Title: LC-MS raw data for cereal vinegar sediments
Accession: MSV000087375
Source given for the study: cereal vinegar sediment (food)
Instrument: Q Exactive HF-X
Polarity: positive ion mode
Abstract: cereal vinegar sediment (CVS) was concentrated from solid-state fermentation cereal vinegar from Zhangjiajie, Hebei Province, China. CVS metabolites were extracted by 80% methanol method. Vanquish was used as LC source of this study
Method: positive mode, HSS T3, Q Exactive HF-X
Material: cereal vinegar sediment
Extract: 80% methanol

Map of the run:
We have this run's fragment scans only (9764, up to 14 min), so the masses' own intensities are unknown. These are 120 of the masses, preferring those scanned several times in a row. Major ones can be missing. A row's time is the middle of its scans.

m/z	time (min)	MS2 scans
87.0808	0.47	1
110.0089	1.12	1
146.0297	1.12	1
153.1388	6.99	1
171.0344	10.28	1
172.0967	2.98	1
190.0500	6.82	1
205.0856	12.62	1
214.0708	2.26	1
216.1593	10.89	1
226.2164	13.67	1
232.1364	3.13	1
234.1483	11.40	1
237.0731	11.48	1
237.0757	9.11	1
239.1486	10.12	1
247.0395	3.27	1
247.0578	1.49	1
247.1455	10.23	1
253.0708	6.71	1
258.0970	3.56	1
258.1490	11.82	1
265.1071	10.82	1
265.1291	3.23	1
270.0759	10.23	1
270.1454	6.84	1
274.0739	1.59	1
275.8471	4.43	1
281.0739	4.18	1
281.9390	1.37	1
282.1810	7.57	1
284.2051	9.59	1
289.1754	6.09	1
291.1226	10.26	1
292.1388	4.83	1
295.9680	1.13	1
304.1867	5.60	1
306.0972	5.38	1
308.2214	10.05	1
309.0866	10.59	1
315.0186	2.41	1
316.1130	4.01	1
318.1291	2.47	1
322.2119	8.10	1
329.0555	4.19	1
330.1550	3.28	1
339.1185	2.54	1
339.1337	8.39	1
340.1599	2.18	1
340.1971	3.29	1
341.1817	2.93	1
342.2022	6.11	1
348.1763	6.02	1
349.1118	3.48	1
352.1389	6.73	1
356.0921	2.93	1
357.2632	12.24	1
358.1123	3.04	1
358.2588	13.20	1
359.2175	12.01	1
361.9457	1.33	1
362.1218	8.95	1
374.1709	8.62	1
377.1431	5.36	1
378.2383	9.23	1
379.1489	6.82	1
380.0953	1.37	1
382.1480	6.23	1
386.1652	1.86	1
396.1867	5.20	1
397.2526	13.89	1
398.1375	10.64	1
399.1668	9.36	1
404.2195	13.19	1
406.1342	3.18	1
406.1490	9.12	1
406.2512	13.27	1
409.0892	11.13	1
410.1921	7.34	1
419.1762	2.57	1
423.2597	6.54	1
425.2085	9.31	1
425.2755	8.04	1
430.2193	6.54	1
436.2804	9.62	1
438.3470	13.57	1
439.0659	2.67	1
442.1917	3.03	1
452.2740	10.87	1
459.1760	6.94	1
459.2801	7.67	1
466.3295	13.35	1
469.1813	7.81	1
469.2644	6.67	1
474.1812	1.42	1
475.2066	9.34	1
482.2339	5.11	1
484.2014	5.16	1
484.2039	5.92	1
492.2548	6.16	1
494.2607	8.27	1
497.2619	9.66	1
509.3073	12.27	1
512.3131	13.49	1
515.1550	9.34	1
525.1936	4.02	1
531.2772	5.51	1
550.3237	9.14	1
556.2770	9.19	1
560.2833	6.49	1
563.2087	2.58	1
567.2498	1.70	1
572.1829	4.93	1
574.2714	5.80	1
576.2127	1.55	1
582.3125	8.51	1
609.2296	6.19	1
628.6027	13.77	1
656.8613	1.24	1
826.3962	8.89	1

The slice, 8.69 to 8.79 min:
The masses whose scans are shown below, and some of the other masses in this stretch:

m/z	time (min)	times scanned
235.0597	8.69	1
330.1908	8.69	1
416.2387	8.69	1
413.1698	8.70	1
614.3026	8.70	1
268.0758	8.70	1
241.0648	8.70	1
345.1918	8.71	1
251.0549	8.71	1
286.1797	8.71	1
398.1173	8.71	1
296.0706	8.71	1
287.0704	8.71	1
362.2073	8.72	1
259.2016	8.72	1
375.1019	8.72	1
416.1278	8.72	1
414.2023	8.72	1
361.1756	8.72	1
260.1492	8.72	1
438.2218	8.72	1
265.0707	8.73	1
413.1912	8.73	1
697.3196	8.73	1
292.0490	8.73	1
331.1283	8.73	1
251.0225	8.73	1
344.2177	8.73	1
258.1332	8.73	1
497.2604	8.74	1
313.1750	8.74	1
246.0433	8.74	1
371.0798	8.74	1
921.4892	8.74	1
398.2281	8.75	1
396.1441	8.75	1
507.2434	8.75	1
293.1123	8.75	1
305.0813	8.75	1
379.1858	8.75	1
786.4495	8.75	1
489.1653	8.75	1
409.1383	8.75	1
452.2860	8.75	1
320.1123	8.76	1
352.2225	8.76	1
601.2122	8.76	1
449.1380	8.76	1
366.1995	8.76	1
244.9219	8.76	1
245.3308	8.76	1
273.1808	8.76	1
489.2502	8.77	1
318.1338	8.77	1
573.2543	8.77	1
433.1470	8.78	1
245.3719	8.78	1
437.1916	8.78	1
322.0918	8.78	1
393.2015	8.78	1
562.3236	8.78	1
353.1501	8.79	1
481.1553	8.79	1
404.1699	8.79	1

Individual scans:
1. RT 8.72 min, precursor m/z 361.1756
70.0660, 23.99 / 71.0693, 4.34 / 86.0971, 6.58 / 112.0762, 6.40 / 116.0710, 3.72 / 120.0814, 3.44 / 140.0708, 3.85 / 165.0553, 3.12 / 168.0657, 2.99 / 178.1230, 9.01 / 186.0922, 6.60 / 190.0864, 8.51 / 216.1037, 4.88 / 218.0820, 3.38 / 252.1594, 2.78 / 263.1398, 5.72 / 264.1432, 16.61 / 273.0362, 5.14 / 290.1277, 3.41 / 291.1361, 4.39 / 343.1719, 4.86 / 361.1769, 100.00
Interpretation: Tentative composition C19H25N2O5+. Estimated probability 0.85.
Peaks: 70.0660: C4H8N+; 86.0971: C5H12N+; 112.0762: C6H10NO+; 116.0710: C5H10NO2+; 120.0814: C8H10N+; 140.0708: C7H10NO2+; 165.0553: C9H9O3+; 168.0657: C8H10NO3+; 178.1230: C11H16NO+; 186.0922: C12H12NO+; 190.0864: C11H12NO2+; 216.1037: C13H14NO2+; 218.0820: C12H12NO3+; 263.1398: C14H19N2O3+; 290.1277: C15H18N2O4+•; 291.1361: C15H19N2O4+; 361.1769: precursor

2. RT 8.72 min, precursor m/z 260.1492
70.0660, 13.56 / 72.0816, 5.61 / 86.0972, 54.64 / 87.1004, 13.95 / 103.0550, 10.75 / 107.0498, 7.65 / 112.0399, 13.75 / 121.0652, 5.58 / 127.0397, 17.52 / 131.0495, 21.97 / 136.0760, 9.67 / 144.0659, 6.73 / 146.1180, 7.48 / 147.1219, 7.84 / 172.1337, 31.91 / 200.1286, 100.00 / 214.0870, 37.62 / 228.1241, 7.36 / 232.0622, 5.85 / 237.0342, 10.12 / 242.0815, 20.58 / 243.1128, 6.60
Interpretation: Ion C12H22NO5+, likely [M+H]+ of C12H21NO5; structure open. Estimated probability 0.80. Class: Carboxylic acids and derivatives.
Peaks: 70.0660: C4H8N+; 72.0816: C4H10N+; 86.0972: C5H12N+; 103.0550: C8H7+; 107.0498: C7H7O+; 112.0399: C5H6NO2+; 121.0652: C8H9O+; 127.0397: C6H7O3+; 131.0495: C9H7O+; 136.0760: C8H10NO+; 144.0659: C6H10NO3+; 146.1180: C7H16NO2+; 172.1337: C9H18NO2+; 200.1286: C10H18NO3+; 228.1241: C11H18NO4+

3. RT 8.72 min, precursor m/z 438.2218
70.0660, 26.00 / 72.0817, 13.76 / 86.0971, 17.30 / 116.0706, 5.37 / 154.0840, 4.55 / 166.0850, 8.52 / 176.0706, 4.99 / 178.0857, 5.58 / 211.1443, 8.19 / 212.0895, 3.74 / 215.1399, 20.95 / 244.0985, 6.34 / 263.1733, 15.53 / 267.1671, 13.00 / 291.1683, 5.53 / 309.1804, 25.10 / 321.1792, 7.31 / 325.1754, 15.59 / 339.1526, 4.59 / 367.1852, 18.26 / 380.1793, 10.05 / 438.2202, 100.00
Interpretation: Precursor loses C5H7NO3 to 309.1804. Fragments with one fitting formula: 116.0706 C5H10NO2+, 86.0971 C5H12N+, 72.0817 C4H10N+, 70.0660 C4H8N+. Possible markers: 86.0971 (leucine or isoleucine immonium), 70.0660 (proline immonium).

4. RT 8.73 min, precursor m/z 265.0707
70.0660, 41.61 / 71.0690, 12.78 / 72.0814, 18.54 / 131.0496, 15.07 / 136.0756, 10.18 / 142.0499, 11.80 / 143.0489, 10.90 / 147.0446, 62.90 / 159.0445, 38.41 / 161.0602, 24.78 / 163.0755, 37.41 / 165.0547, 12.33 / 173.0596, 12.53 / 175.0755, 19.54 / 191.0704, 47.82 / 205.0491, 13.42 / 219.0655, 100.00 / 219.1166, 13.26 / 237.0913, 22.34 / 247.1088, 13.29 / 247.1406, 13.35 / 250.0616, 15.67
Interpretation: Precursor loses CH2O2 to 219.0655, C2H2O3 to 191.0704. Fragments with one fitting formula: 142.0499 C6H8NO3+, 72.0814 C4H10N+, 70.0660 C4H8N+. Possible markers: 70.0660 (proline immonium).

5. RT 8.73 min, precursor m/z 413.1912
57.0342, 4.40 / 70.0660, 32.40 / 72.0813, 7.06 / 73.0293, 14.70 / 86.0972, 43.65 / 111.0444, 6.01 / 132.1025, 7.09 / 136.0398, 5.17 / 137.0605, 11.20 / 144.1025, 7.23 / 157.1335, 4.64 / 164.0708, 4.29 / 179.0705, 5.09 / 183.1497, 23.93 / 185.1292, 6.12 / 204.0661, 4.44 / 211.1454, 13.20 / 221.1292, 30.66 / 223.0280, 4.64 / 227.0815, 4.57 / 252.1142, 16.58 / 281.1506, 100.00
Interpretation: Formula candidates: C19H29N2O8+, score 0.45. Precursor loses C5H8O4 to 281.1506. Fragments with one fitting formula: 144.1025 C7H14NO2+, 137.0605 C8H9O2+, 132.1025 C6H14NO2+, 111.0444 C6H7O2+, 86.0972 C5H12N+, 73.0293 C3H5O2+, 72.0813 C4H10N+, 70.0660 C4H8N+. Possible markers: 86.0972 (leucine or isoleucine immonium), 70.0660 (proline immonium).

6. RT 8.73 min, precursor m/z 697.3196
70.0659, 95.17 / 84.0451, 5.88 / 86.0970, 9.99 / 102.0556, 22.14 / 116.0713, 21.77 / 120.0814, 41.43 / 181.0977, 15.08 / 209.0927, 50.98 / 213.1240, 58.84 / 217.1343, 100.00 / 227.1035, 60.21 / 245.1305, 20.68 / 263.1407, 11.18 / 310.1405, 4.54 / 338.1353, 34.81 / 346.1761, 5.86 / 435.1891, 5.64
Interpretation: Fragments with one fitting formula: 120.0814 C8H10N+, 116.0713 C5H10NO2+, 102.0556 C4H8NO2+, 86.0970 C5H12N+, 84.0451 C4H6NO+, 70.0659 C4H8N+. Possible markers: 120.0814 (phenylalanine immonium), 70.0659 (proline immonium).

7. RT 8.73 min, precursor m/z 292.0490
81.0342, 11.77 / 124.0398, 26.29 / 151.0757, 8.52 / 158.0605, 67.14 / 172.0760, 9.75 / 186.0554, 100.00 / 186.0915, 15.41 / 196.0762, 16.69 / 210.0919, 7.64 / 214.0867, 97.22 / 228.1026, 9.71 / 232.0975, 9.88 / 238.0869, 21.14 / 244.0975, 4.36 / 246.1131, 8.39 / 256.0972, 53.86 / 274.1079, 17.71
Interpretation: Probably not a sample metabolite as such: calcium adduct ion, CaC9H17N2O4Cl+. Estimated probability 0.63.

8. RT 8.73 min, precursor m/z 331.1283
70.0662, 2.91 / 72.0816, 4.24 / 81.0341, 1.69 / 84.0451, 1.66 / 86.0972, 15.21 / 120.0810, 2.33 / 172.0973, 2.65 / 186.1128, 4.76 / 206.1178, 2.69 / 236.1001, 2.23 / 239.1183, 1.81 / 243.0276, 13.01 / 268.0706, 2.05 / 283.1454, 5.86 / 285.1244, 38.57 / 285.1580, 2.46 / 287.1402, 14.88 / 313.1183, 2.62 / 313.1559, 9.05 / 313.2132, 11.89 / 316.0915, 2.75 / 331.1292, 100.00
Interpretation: Tentative composition C17H19N2O5+. This ion alone may not settle the call. Estimated probability 0.74.
Peaks: 70.0662: C4H8N+; 72.0816: C4H10N+; 81.0341: C5H5O+; 84.0451: C4H6NO+; 86.0972: C5H12N+; 120.0810: C8H10N+; 172.0973: C8H14NO3+; 206.1178: C12H16NO2+; 239.1183: C15H15N2O+; 285.1244: C16H17N2O3+; 287.1402: C16H19N2O3+; 331.1292: precursor

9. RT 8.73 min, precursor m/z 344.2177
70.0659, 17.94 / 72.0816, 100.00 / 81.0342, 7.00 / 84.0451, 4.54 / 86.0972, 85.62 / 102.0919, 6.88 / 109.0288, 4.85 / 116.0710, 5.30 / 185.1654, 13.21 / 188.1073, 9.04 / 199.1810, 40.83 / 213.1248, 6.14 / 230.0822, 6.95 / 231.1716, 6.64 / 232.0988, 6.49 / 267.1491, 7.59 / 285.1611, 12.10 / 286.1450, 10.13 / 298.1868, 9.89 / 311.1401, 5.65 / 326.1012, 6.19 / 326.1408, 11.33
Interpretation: Ion C16H30N3O5+, likely [M+H]+ of C16H29N3O5; structure open. Estimated probability 0.99.
Peaks: 70.0659: C4H8N+; 72.0816: C4H10N+; 81.0342: C5H5O+; 84.0451: C4H6NO+; 86.0972: C5H12N+; 102.0919: C5H12NO+; 109.0288: C6H5O2+; 116.0710: C5H10NO2+; 185.1654: C10H21N2O+; 188.1073: C12H14NO+; 199.1810: C11H23N2O+; 213.1248: C10H17N2O3+; 231.1716: C11H23N2O3+

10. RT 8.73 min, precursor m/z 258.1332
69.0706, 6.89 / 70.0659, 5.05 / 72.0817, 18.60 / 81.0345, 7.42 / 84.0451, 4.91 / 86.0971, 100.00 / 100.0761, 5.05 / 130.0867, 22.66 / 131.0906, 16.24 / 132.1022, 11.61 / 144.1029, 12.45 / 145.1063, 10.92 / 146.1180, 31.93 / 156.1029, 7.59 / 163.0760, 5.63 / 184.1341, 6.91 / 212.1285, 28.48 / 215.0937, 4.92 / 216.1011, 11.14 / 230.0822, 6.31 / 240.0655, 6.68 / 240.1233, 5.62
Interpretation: Ion C12H20NO5+, likely [M+H]+ of C12H19NO5; structure open. Estimated probability 0.98. Class: Carboxylic acids and derivatives.
Peaks: 69.0706: C5H9+; 70.0659: C4H8N+; 72.0817: C4H10N+; 81.0345: C5H5O+; 84.0451: C4H6NO+; 86.0971: C5H12N+; 100.0761: C5H10NO+; 130.0867: C6H12NO2+; 132.1022: C6H14NO2+; 144.1029: C7H14NO2+; 146.1180: C7H16NO2+; 156.1029: C8H14NO2+; 163.0760: C10H11O2+; 184.1341: C10H18NO2+; 212.1285: C11H18NO3+; 240.1233: C12H18NO4+

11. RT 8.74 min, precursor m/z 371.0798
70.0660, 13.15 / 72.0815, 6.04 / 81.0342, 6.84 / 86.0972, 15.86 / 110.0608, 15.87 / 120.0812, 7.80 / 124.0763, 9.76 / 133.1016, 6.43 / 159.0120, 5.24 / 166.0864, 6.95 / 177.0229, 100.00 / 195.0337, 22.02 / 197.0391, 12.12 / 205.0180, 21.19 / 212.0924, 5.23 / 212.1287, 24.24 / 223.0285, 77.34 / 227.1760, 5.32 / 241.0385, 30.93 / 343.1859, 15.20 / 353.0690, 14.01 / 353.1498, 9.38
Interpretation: Tentative composition C19H16ClN2O4+. Estimated probability 0.68.
Peaks: 70.0660: C4H8N+; 81.0342: C5H5O+; 110.0608: C6H8NO+; 120.0812: C8H10N+; 124.0763: C7H10NO+; 166.0864: C9H12NO2+; 177.0229: C9H6ClN2+; 195.0337: C9H8ClN2O+; 205.0180: C10H6ClN2O+; 223.0285: C10H8ClN2O2+; 241.0385: C10H10ClN2O3+

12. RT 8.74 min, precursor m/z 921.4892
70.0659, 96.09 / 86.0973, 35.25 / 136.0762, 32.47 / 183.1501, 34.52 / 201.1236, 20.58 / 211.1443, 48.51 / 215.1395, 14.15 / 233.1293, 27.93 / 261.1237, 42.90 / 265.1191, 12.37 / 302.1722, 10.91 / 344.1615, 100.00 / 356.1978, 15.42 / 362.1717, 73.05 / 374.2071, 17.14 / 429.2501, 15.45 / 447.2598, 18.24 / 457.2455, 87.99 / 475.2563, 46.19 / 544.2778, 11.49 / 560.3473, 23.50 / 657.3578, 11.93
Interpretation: Fragments with one fitting formula: 136.0762 C8H10NO+, 86.0973 C5H12N+, 70.0659 C4H8N+. Possible markers: 136.0762 (tyrosine immonium), 86.0973 (leucine or isoleucine immonium), 70.0659 (proline immonium).

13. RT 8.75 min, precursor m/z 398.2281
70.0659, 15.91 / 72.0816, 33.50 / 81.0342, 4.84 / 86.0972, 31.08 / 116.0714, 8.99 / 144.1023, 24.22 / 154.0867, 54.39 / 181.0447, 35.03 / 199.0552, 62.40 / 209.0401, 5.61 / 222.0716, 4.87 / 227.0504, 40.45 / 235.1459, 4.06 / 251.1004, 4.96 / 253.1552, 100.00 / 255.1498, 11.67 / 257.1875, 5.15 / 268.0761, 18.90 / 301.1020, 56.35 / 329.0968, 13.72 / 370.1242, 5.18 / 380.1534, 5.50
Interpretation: Tentative composition C19H32N3O6+. Estimated probability 0.54.
Peaks: 70.0659: C4H8N+; 72.0816: C4H10N+; 81.0342: C5H5O+; 86.0972: C5H12N+; 116.0714: C5H10NO2+; 144.1023: C7H14NO2+; 154.0867: C8H12NO2+; 235.1459: C13H19N2O2+; 253.1552: C13H21N2O3+; 255.1498: C16H19N2O+; 257.1875: C13H25N2O3+

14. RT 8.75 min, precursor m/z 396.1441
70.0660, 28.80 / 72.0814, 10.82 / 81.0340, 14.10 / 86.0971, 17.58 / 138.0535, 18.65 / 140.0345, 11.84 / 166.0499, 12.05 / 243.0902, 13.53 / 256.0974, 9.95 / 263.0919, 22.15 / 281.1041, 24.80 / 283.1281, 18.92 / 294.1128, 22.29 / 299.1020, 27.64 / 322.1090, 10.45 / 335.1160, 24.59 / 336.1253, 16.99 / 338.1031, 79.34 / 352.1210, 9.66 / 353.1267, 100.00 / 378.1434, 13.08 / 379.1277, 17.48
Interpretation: Best formula C22H21NO6 as [M+H]+; not identified further.
Peaks: 70.0660: C4H8N+; 72.0814: C4H10N+; 81.0340: C5H5O+; 86.0971: C5H12N+; 140.0345: C6H6NO3+; 166.0499: C8H8NO3+; 243.0902: C14H13NO3+•; 256.0974: C15H14NO3+; 263.0919: C14H15O5+; 281.1041: C14H17O6+; 294.1128: C18H16NO3+; 322.1090: C19H16NO4+; 335.1160: C20H17NO4+•; 336.1253: C20H18NO4+; 338.1031: C19H16NO5+; 353.1267: C20H19NO5+•

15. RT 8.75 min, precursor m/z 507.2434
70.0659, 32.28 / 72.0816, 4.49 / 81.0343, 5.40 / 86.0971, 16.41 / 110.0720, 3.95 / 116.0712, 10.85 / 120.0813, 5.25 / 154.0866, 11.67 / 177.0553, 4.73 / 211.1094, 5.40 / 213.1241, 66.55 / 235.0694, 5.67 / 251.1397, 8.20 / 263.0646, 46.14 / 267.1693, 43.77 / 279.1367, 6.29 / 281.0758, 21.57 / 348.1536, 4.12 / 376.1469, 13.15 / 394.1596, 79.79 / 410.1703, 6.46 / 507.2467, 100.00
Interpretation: Fragments with one fitting formula: 154.0866 C8H12NO2+, 120.0813 C8H10N+, 116.0712 C5H10NO2+, 86.0971 C5H12N+, 81.0343 C5H5O+, 72.0816 C4H10N+, 70.0659 C4H8N+. Possible markers: 86.0971 (leucine or isoleucine immonium), 70.0659 (proline immonium).

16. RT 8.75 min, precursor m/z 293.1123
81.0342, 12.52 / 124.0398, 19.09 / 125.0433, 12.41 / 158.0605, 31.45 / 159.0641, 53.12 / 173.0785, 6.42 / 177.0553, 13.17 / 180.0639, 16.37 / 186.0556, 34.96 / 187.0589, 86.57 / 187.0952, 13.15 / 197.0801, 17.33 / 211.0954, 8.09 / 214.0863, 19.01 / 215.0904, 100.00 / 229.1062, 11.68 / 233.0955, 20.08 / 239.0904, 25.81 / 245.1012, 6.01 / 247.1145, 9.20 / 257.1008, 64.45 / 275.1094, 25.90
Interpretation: Fragments with one fitting formula: 124.0398 C6H6NO2+, 81.0342 C5H5O+.

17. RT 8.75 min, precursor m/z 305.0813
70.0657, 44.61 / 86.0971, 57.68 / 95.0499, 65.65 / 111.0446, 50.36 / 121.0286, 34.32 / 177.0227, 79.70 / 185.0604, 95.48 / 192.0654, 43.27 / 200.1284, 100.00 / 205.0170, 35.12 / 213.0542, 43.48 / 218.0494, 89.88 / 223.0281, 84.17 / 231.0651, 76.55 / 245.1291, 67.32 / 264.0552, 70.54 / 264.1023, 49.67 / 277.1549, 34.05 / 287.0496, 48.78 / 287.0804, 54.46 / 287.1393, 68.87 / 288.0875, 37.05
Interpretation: Fragments with one fitting formula: 111.0446 C6H7O2+, 95.0499 C6H7O+, 86.0971 C5H12N+, 70.0657 C4H8N+. Possible markers: 86.0971 (leucine or isoleucine immonium), 70.0657 (proline immonium).

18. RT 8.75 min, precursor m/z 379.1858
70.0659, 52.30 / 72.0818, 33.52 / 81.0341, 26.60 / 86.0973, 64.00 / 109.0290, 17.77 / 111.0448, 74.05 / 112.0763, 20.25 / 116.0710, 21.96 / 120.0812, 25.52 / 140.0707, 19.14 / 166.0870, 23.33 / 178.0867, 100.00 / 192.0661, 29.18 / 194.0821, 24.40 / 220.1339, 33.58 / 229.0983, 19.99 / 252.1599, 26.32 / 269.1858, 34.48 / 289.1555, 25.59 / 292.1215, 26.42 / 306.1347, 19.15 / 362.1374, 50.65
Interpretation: Formula candidates: C19H27N2O6+, score 0.47. Fragments with one fitting formula: 120.0812 C8H10N+, 116.0710 C5H10NO2+, 112.0763 C6H10NO+, 111.0448 C6H7O2+, 109.0290 C6H5O2+, 86.0973 C5H12N+, 81.0341 C5H5O+, 70.0659 C4H8N+. Possible markers: 120.0812 (phenylalanine immonium), 86.0973 (leucine or isoleucine immonium), 70.0659 (proline immonium).

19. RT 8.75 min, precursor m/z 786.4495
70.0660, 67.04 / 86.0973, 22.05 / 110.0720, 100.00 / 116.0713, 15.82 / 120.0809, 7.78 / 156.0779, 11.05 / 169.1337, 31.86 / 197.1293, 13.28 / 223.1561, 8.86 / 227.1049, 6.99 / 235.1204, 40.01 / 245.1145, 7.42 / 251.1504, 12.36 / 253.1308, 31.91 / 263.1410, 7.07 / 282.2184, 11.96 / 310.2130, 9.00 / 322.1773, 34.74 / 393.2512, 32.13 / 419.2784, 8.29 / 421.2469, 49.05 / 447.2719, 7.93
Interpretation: Fragments with one fitting formula: 156.0779 C6H10N3O2+, 120.0809 C8H10N+, 116.0713 C5H10NO2+, 110.0720 C5H8N3+, 86.0973 C5H12N+, 70.0660 C4H8N+. Possible markers: 110.0720 (histidine immonium), 70.0660 (proline immonium).

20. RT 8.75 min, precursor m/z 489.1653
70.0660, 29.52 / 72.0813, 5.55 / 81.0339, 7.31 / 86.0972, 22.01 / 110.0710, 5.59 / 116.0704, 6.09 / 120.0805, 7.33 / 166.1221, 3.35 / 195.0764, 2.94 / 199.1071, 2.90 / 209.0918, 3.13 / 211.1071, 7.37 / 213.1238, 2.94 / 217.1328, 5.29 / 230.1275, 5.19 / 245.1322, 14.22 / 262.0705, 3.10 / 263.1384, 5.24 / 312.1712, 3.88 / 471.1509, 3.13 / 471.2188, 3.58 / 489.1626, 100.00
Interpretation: Fragments with one fitting formula: 86.0972 C5H12N+, 81.0339 C5H5O+, 72.0813 C4H10N+, 70.0660 C4H8N+. Possible markers: 86.0972 (leucine or isoleucine immonium), 70.0660 (proline immonium).

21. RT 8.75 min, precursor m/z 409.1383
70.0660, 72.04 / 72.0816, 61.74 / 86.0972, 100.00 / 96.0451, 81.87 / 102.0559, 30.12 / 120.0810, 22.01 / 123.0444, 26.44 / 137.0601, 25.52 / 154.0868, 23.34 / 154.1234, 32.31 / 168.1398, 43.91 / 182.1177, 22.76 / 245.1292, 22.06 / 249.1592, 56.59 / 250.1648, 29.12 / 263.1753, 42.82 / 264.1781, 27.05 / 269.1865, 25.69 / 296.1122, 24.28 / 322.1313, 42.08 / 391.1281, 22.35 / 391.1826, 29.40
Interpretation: Fragments with one fitting formula: 154.1234 C9H16NO+, 154.0868 C8H12NO2+, 123.0444 C7H7O2+, 120.0810 C8H10N+, 102.0559 C4H8NO2+, 96.0451 C5H6NO+, 86.0972 C5H12N+, 72.0816 C4H10N+, 70.0660 C4H8N+. Possible markers: 120.0810 (phenylalanine immonium), 86.0972 (leucine or isoleucine immonium), 70.0660 (proline immonium).

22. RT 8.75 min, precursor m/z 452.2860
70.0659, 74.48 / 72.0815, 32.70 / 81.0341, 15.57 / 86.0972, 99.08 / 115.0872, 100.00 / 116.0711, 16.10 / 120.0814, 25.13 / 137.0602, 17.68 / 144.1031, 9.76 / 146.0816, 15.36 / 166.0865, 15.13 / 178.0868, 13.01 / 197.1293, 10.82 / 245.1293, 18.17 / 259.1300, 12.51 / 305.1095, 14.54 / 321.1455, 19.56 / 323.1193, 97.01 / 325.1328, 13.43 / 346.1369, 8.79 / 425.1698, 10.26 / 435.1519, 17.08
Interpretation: Tentative composition C22H38N5O5+. Estimated probability 0.84.
Peaks: 70.0659: C4H8N+; 72.0815: C4H10N+; 81.0341: C5H5O+; 86.0972: C5H12N+; 115.0872: C5H11N2O+; 116.0711: C5H10NO2+; 120.0814: C8H10N+; 137.0602: C8H9O2+; 144.1031: C7H14NO2+; 146.0816: C6H12NO3+; 166.0865: C9H12NO2+; 178.0868: C10H12NO2+; 197.1293: C10H17N2O2+; 245.1293: C14H17N2O2+; 259.1300: C11H19N2O5+; 321.1455: C16H21N2O5+

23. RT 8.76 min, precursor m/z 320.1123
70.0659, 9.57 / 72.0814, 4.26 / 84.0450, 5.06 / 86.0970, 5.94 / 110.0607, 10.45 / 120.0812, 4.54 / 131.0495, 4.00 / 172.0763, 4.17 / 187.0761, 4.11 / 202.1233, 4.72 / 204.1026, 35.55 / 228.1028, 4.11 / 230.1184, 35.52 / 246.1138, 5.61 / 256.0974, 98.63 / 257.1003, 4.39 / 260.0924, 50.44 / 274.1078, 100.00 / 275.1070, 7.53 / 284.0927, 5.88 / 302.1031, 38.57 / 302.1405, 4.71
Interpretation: Ion C16H18NO6+, likely [M+H]+ of C16H17NO6; structure open. Estimated probability 0.96.
Peaks: 70.0659: C4H8N+; 72.0814: C4H10N+; 84.0450: C4H6NO+; 86.0970: C5H12N+; 110.0607: C6H8NO+; 120.0812: C8H10N+; 131.0495: C9H7O+; 172.0763: C11H10NO+; 187.0761: C12H11O2+; 202.1233: C13H16NO+; 204.1026: C12H14NO2+; 228.1028: C14H14NO2+; 230.1184: C14H16NO2+; 246.1138: C14H16NO3+; 256.0974: C15H14NO3+; 260.0924: C14H14NO4+; 274.1078: C15H16NO4+; 284.0927: C16H14NO4+; 302.1031: C16H16NO5+

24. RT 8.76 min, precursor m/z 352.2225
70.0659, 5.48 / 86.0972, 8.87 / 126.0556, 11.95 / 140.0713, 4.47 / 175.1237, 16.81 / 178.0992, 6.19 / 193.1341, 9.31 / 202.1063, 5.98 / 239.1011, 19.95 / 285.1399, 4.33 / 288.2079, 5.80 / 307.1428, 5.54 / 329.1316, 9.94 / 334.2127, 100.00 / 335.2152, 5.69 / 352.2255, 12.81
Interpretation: Ion C18H30N3O4+, likely [M+H]+ of C18H29N3O4; structure open.

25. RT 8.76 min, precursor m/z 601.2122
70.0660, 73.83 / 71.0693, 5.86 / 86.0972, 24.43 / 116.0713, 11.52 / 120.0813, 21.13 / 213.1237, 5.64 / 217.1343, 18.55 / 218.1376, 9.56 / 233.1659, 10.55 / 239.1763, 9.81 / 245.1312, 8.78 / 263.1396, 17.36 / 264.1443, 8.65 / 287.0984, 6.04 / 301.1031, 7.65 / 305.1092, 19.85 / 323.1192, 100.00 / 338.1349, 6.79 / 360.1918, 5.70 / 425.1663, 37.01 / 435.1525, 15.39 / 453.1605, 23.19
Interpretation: Fragments with one fitting formula: 120.0813 C8H10N+, 116.0713 C5H10NO2+, 86.0972 C5H12N+, 70.0660 C4H8N+. Possible markers: 120.0813 (phenylalanine immonium), 86.0972 (leucine or isoleucine immonium), 70.0660 (proline immonium).

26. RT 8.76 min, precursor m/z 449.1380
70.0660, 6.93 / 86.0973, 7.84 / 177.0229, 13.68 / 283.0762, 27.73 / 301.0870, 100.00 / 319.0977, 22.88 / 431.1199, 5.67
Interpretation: Formula candidates: C21H25N2O7S+, score 0.52. Top candidate: [M+H]+ of C21H24N2O7S. Assuming C21H25N2O7S+: fragments: 177.0229 C6H9O4S+, 86.0973 C5H12N+, 70.0660 C4H8N+.

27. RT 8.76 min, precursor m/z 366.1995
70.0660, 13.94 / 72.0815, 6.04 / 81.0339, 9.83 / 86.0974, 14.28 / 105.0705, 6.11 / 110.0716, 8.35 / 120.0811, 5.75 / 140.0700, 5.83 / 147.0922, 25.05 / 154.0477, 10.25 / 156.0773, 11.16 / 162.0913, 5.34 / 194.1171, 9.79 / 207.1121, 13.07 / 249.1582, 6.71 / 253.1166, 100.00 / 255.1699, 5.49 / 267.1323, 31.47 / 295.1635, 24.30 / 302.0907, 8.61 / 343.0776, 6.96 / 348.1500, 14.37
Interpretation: Fragments with one fitting formula: 156.0773 C6H10N3O2+, 147.0922 C9H11N2+, 120.0811 C8H10N+, 110.0716 C5H8N3+, 105.0705 C8H9+, 86.0974 C5H12N+, 81.0339 C5H5O+, 72.0815 C4H10N+, 70.0660 C4H8N+.

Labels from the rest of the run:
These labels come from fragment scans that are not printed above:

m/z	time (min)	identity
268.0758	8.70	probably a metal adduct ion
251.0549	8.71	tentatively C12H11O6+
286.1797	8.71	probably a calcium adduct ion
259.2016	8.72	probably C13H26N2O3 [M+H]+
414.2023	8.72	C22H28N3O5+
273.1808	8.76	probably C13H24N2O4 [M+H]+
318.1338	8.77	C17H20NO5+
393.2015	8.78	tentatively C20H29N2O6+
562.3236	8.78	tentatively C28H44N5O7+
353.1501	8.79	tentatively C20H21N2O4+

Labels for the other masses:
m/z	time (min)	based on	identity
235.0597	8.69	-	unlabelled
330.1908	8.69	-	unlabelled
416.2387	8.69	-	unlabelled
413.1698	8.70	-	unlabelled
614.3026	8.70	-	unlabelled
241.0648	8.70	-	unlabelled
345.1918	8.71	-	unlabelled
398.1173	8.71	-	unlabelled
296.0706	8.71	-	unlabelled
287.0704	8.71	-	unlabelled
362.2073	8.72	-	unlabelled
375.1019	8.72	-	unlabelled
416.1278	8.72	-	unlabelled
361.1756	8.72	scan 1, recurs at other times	tentatively C19H25N2O5+ (perhaps background, or a peak's tail)
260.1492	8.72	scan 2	probably C12H21NO5 [M+H]+
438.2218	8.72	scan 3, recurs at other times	unlabelled (perhaps background, or a peak's tail)
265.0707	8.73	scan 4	unlabelled
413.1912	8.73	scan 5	unlabelled
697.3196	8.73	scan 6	unlabelled
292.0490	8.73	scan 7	probably a calcium adduct ion
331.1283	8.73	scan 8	tentatively C17H19N2O5+
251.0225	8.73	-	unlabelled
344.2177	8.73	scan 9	probably C16H29N3O5 [M+H]+
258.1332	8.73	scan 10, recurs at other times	probably C12H19NO5 [M+H]+ (perhaps background, or a peak's tail)
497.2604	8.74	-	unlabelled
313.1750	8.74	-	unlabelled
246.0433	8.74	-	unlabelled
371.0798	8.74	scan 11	tentatively C19H16ClN2O4+
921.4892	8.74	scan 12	unlabelled
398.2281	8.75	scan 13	tentatively C19H32N3O6+
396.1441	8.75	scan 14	probably C22H21NO6 [M+H]+
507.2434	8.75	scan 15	unlabelled
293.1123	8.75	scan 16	unlabelled
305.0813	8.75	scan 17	unlabelled
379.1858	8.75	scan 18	unlabelled
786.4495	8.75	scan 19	unlabelled
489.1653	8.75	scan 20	unlabelled
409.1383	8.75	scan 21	unlabelled
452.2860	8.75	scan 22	tentatively C22H38N5O5+
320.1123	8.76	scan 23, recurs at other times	probably C16H17NO6 [M+H]+ (perhaps background, or a peak's tail)
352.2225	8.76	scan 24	probably C18H29N3O4 [M+H]+
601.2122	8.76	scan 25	unlabelled
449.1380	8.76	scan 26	unlabelled
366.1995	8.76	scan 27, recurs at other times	unlabelled (perhaps background, or a peak's tail)
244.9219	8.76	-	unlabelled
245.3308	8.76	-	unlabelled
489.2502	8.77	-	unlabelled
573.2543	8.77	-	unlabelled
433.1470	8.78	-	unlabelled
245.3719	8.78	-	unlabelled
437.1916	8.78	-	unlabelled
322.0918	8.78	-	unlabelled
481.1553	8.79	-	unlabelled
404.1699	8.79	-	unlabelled